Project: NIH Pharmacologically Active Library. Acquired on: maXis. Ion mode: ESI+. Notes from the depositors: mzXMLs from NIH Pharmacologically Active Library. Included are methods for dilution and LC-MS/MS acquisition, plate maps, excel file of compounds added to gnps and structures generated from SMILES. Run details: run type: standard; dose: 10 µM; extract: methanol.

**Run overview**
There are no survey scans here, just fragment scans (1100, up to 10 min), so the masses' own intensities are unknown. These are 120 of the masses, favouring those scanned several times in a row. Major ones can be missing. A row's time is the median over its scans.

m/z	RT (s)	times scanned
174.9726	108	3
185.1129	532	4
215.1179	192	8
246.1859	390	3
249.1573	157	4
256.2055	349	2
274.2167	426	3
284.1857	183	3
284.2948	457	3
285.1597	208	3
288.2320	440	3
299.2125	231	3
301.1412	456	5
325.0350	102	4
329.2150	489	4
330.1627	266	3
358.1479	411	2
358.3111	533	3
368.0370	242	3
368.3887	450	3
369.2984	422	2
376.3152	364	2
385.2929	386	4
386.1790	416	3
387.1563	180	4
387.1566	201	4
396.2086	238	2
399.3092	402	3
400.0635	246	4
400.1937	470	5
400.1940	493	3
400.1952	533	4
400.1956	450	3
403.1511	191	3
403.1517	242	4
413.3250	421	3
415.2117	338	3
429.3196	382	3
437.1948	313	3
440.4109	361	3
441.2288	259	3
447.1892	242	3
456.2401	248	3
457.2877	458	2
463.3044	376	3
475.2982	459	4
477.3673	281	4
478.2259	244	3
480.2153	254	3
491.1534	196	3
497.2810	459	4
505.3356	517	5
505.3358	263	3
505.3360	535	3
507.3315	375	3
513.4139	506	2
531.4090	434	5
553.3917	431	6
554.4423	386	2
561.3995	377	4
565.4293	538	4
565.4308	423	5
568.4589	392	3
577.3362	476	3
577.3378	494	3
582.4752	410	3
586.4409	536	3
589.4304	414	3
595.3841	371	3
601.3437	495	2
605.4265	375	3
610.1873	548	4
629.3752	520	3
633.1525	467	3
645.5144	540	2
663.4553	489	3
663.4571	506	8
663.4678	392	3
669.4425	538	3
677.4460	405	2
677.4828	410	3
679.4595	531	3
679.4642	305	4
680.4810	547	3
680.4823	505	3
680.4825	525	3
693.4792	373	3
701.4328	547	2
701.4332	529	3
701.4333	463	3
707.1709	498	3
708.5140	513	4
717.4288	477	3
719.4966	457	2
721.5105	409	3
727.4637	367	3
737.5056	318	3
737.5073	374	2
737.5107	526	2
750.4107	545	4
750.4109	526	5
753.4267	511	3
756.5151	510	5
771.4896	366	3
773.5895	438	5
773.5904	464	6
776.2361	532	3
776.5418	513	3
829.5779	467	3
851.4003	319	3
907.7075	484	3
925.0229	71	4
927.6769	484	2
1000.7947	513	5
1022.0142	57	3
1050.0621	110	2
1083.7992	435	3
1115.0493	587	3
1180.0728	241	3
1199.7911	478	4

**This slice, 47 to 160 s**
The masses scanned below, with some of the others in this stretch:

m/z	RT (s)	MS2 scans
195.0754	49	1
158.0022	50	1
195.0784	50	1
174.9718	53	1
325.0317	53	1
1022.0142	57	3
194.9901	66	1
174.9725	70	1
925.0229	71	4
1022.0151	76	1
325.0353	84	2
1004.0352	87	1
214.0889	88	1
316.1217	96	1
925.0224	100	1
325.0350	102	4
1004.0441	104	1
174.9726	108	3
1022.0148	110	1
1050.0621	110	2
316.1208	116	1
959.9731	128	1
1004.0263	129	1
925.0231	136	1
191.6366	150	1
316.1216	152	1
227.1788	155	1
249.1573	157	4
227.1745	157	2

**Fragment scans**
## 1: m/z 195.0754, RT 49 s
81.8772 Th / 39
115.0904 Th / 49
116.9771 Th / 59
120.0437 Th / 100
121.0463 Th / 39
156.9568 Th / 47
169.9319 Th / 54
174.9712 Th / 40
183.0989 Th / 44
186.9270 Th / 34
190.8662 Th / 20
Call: Tentatively 4-Aminohippuric acid, Nc1ccc(C(=O)NCC(=O)O)cc1 (C9H10N2O3, [M+H]+). Much of the strong signal is not assigned to this ion.

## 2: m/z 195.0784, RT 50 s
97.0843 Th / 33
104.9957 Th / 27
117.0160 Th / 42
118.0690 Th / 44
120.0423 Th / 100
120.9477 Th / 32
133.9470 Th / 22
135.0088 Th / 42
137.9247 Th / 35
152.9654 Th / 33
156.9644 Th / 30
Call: Tentatively 4-Aminohippuric acid, Nc1ccc(C(=O)NCC(=O)O)cc1 (C9H10N2O3, [M+H]+). Much of the strong signal is not assigned to this ion.

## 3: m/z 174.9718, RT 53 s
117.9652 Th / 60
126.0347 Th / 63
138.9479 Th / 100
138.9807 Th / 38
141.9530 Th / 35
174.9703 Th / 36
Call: Likely inorganic or metal-containing ion. A better scan would help confirm this. Estimated probability 0.70.

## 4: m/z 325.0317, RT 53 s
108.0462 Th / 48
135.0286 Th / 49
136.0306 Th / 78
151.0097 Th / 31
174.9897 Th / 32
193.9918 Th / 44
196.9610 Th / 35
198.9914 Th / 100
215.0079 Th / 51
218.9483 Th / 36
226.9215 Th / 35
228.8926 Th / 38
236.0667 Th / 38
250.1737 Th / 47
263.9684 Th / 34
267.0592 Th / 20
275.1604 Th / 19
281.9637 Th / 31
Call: Best structure, with high confidence: Dorzolamide, CCNC1CC(C)S(=O)(=O)c2sc(S(N)(=O)=O)cc21 (C10H16N2O4S3, [M+H]+). Estimated probability 0.95.
Structure candidates for C10H16N2O4S3 [M+H]+, most likely first:
- Dorzolamide, CCNC1CC(C)S(=O)(=O)c2sc(S(N)(=O)=O)cc21, p=95%
- none of these, p=5%
Peak formulas, by exact mass:
- 108.0462 C3H10NOS+
- 135.0286 C5H11S2+ loss of C5H6N2O4S
- 174.9897 C6H7O2S2+ loss of C4H10N2O2S
- 193.9918 C5H8NO3S2+ loss of C5H9NOS
- 198.9914 C5H11O2S3+ loss of C5H6N2O2

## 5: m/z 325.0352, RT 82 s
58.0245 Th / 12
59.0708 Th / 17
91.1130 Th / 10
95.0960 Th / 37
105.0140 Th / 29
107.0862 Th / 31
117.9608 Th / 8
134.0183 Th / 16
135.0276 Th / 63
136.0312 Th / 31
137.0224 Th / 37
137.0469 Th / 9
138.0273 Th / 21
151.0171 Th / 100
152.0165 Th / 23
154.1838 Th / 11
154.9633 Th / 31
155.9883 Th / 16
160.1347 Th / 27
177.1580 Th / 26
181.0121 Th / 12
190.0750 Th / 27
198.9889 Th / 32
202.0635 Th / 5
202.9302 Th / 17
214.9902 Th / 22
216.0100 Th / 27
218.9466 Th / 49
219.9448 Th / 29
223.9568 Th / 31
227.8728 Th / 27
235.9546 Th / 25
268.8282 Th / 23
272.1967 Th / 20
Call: Best structure, with high confidence: Dorzolamide, CCNC1CC(C)S(=O)(=O)c2sc(S(N)(=O)=O)cc21 (C10H16N2O4S3, [M+H]+). Estimated probability 1.00.
Structure candidates for C10H16N2O4S3 [M+H]+, most likely first:
- Dorzolamide, CCNC1CC(C)S(=O)(=O)c2sc(S(N)(=O)=O)cc21, p=100%
- none of these, p=0%
Peak formulas, by exact mass:
- 107.0862 C8H11+
- 117.9608 C2NO3S+
- 137.0224 C7H5O3+
- 151.0171 C3H7N2O3S+ loss of C7H10OS2
- 152.0165 C7H6NOS+
- 181.0121 C9H9S2+

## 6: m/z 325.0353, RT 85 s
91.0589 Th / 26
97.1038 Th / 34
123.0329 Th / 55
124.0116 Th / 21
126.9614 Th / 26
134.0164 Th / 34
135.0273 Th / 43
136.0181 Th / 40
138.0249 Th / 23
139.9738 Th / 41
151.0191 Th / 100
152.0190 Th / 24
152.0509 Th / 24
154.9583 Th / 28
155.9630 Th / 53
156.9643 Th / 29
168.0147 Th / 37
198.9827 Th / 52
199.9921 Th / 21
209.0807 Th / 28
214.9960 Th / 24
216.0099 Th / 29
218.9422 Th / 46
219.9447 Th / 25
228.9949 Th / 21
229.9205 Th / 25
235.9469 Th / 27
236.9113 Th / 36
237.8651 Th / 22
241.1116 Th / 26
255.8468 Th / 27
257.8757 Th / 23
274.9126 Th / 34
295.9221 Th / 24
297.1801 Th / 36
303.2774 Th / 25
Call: Best structure, with high confidence: Dorzolamide, CCNC1CC(C)S(=O)(=O)c2sc(S(N)(=O)=O)cc21 (C10H16N2O4S3, [M+H]+). Estimated probability 1.00.
Structure candidates for C10H16N2O4S3 [M+H]+, most likely first:
- Dorzolamide, CCNC1CC(C)S(=O)(=O)c2sc(S(N)(=O)=O)cc21, p=100%
- none of these, p=0%
Peak formulas, by exact mass:
- 91.0589 C4H11S+
- 135.0273 C8H7S+
- 151.0191 C8H7OS+
- 152.0190 C4H10NOS2+ loss of C6H7NO3S
- 152.0509 C8H10NS+ loss of C2H7NO4S2
- 168.0147 C4H10NO2S2+ loss of C6H7NO2S
- 198.9827 C3H7N2O4S2+ loss of C7H10S
- 235.9469 C6H6NO3S3+ loss of C4H11NO

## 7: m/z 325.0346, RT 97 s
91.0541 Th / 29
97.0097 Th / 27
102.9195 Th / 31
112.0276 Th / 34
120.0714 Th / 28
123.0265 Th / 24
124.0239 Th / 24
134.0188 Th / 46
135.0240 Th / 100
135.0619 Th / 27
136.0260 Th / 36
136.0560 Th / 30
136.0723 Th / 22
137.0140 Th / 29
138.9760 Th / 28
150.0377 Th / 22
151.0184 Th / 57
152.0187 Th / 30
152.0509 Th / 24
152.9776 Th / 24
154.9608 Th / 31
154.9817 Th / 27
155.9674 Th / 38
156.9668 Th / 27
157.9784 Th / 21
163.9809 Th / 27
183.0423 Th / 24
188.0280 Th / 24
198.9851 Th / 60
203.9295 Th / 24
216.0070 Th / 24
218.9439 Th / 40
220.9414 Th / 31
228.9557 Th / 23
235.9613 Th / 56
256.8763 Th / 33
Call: [M+H]+ of C10H16N2O4S3, probably Dorzolamide, CCNC1CC(C)S(=O)(=O)c2sc(S(N)(=O)=O)cc21. Estimated probability 0.79.
Structure candidates for C10H16N2O4S3 [M+H]+, most likely first:
- Dorzolamide, CCNC1CC(C)S(=O)(=O)c2sc(S(N)(=O)=O)cc21, p=79%
- CCNC1CC(C)S(=O)(=O)c2scc(S(N)(=O)=O)c21, p=4%
- CCNC1CC(C)S(=O)(=O)c2sc(SOON)cc21, p=4%
- none of these, p=13%
Peak formulas, by exact mass:
- 91.0541 C7H7+
- 97.0097 C5H5S+
- 123.0265 C7H7S+
- 124.0239 C3H10NS2+
- 135.0240 C8H7S+
- 150.0377 C8H8NS+
- 151.0184 C3H7N2O3S+ loss of C7H10OS2
- 152.0187 C4H10NOS2+ loss of C6H7NO3S
- 152.0509 C8H10NS+ loss of C2H7NO4S2
- 152.9776 C2H5N2O2S2+ loss of C8H12O2S
- 154.9817 C3H7O3S2+ loss of C7H10N2OS
- 183.0423 C4H11N2O4S+ loss of C6H6S2
- 198.9851 C3H7N2O4S2+ loss of C7H10S
- 228.9557 C7H5N2OS3+

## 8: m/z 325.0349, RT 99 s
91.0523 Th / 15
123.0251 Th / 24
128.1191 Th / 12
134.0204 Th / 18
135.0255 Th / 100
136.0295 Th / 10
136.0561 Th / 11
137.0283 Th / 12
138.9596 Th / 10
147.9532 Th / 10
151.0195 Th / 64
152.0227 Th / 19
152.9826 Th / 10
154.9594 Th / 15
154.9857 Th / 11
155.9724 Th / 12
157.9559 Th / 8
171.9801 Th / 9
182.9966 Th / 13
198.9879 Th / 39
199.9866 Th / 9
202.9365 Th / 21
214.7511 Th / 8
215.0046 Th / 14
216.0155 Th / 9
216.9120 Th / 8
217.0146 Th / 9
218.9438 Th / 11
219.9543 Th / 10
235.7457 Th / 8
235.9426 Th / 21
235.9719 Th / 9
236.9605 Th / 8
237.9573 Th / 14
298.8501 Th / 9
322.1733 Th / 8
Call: [M+H]+ of C10H16N2O4S3, probably Dorzolamide, CCNC1CC(C)S(=O)(=O)c2sc(S(N)(=O)=O)cc21. Estimated probability 0.77.
Structure candidates for C10H16N2O4S3 [M+H]+, most likely first:
- Dorzolamide, CCNC1CC(C)S(=O)(=O)c2sc(S(N)(=O)=O)cc21, p=77%
- CCNC1CC(C)S(=O)(=O)c2sc(SOON)cc21, p=13%
- CCNC1CC(C)S(=O)(=O)c2scc(S(N)(=O)=O)c21, p=4%
- none of these, p=6%
Peak formulas, by exact mass:
- 91.0523 C7H7+
- 123.0251 C7H7S+
- 135.0255 C8H7S+
- 147.9532 C3H2NO2S2+ loss of C7H15NO2S
- 151.0195 C8H7OS+
- 152.9826 C7H5S2+
- 157.9559 CH4NO4S2+ loss of C9H13NS
- 182.9966 C5H11OS3+ loss of C5H6N2O3
- 198.9879 C8H7O2S2+
- 199.9866 C4H10NO2S3+ loss of C6H7NO2
- 219.9543 C6H6NO2S3+ loss of C4H11NO2
- 236.9605 C9H5N2S3+

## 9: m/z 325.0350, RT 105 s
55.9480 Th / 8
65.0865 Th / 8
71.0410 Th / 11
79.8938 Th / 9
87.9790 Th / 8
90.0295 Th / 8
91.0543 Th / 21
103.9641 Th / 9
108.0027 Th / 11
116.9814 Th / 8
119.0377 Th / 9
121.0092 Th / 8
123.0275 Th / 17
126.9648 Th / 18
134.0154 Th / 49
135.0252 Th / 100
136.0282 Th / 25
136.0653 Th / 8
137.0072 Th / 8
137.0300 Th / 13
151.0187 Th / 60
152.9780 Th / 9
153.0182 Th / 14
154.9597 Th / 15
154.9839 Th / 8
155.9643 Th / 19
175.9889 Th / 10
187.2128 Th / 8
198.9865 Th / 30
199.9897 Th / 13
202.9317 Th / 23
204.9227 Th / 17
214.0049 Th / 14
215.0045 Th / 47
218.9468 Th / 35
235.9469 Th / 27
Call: Tentatively Dorzolamide, CCNC1CC(C)S(=O)(=O)c2sc(S(N)(=O)=O)cc21 (C10H16N2O4S3, [M+H]+). Estimated probability 0.61.
Structure candidates for C10H16N2O4S3 [M+H]+, most likely first:
- Dorzolamide, CCNC1CC(C)S(=O)(=O)c2sc(S(N)(=O)=O)cc21, p=61%
- none of these, p=39%
Peak formulas, by exact mass:
- 91.0543 C7H7+
- 116.9814 C4H5S2+
- 121.0092 C7H5S+
- 126.9648 C5H3S2+ loss of C5H14N2O4S
- 135.0252 C8H7S+
- 137.0072 C4H9OS2+ loss of C6H8N2O3S
- 151.0187 C3H7N2O3S+ loss of C7H10OS2
- 152.9780 C2H5N2O2S2+ loss of C8H12O2S
- 153.0182 C7H5O4+
- 154.9839 C3H7O3S2+ loss of C7H10N2OS
- 198.9865 C8H7O2S2+

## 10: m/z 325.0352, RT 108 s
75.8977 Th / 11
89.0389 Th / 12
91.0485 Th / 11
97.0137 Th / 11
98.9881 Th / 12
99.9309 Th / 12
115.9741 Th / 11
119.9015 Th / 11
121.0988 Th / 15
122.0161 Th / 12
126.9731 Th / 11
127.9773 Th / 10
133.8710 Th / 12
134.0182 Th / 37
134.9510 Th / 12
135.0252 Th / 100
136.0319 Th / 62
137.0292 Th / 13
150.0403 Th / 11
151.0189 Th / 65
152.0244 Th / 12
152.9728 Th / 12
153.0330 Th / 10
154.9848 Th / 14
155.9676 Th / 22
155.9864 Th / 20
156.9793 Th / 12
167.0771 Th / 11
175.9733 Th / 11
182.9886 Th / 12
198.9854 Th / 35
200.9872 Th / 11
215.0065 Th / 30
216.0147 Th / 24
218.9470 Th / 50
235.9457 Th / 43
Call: [M+H]+ of C10H16N2O4S3, probably Dorzolamide, CCNC1CC(C)S(=O)(=O)c2sc(S(N)(=O)=O)cc21. Estimated probability 0.77.
Structure candidates for C10H16N2O4S3 [M+H]+, most likely first:
- Dorzolamide, CCNC1CC(C)S(=O)(=O)c2sc(S(N)(=O)=O)cc21, p=77%
- CCNC1CC(C)S(=O)(=O)c2sc(SOON)cc21, p=8%
- CCNC1CC(C)S(=O)(=O)c2scc(S(N)(=O)=O)c21, p=5%
- none of these, p=10%
Peak formulas, by exact mass:
- 89.0389 C7H5+
- 91.0485 C2H7N2O2+
- 98.9881 C4H3OS+
- 135.0252 C8H7S+
- 150.0403 C5H12NS2+ loss of C5H5NO4S
- 151.0189 C8H7OS+
- 153.0330 C3H9N2O3S+ loss of C7H8OS2
- 182.9886 C3H7N2O3S2+ loss of C7H10OS
- 216.0147 C8H10NO2S2+ loss of C2H7NO2S

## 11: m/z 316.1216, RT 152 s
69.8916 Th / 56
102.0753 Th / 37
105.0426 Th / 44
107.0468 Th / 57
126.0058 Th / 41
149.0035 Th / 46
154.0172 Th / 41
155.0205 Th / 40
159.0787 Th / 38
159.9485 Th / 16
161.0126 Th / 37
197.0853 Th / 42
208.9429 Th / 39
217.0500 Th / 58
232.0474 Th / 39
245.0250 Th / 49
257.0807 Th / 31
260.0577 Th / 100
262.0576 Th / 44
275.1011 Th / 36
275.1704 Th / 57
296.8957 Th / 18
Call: [M+H]+ of C17H18ClN3O, probably Bumetrizole, Cc1cc(-n2nc3ccc(Cl)cc3n2)c(O)c(C(C)(C)C)c1. Much of the strong signal is not assigned to this ion.

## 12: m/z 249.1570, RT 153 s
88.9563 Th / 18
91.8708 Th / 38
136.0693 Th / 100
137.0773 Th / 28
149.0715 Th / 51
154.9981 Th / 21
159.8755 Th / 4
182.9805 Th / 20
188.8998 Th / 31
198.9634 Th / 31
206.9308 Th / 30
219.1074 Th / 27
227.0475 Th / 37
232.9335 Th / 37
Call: Ion formula probably C12H22N2NaO2+. A better scan would help confirm this. Much of the strong signal is not assigned to this ion.

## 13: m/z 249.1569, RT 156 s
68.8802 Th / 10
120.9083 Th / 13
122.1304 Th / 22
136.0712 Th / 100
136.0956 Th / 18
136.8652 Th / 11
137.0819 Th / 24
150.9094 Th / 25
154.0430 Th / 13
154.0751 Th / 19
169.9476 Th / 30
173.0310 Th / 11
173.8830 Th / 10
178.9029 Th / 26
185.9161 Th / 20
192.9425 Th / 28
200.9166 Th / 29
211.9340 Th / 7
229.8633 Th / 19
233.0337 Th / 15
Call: Composition C12H22N2NaO2+; not identified further. A better scan would help confirm this. Much of the strong signal is not assigned to this ion.

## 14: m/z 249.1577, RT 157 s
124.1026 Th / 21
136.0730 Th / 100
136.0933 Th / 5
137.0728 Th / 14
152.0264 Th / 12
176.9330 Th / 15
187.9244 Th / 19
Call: Composition C12H22N2NaO2+; not identified further. A better scan would help confirm this. Estimated probability 0.94.
Peak formulas, by exact mass:
- 136.0730 C6H11NNaO+ loss of C6H11NO

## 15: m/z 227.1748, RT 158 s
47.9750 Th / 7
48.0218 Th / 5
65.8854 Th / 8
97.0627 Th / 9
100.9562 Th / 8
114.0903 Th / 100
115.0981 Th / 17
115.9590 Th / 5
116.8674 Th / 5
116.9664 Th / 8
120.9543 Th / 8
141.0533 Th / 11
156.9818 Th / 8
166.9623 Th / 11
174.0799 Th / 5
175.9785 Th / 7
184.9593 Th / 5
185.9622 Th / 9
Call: Composition C12H23N2O2+; not identified further. A better scan would help confirm this. Estimated probability 0.93.
Peak formulas, by exact mass:
- 97.0627 C6H9O+ loss of C6H14N2O
- 114.0903 C6H12NO+ loss of C6H11NO

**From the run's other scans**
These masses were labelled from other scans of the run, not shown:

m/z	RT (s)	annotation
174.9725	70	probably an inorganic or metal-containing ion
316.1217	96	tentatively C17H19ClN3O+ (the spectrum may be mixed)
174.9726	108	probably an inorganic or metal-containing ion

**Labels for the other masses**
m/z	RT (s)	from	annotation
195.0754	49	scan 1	tentatively 4-Aminohippuric acid, C9H10N2O3 [M+H]+ (the spectrum may be mixed)
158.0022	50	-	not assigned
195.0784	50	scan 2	tentatively 4-Aminohippuric acid, C9H10N2O3 [M+H]+ (the spectrum may be mixed)
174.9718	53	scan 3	probably an inorganic or metal-containing ion
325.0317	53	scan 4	Dorzolamide, C10H16N2O4S3 [M+H]+
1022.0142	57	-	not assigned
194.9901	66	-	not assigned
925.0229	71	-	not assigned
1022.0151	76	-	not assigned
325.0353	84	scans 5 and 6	Dorzolamide, C10H16N2O4S3 [M+H]+
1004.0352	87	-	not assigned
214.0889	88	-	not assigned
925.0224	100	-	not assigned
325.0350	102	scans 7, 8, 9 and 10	likely Dorzolamide, C10H16N2O4S3 [M+H]+
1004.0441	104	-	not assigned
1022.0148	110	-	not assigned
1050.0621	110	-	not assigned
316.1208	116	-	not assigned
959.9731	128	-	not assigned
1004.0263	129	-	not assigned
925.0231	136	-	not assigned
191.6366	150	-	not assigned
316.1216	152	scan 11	likely Bumetrizole, C17H18ClN3O [M+H]+ (the spectrum may be mixed), usually a lab contaminant
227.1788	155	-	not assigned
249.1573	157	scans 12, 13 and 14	tentatively C12H22N2NaO2+ (the spectrum may be mixed)
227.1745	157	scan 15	probably C12H23N2O2+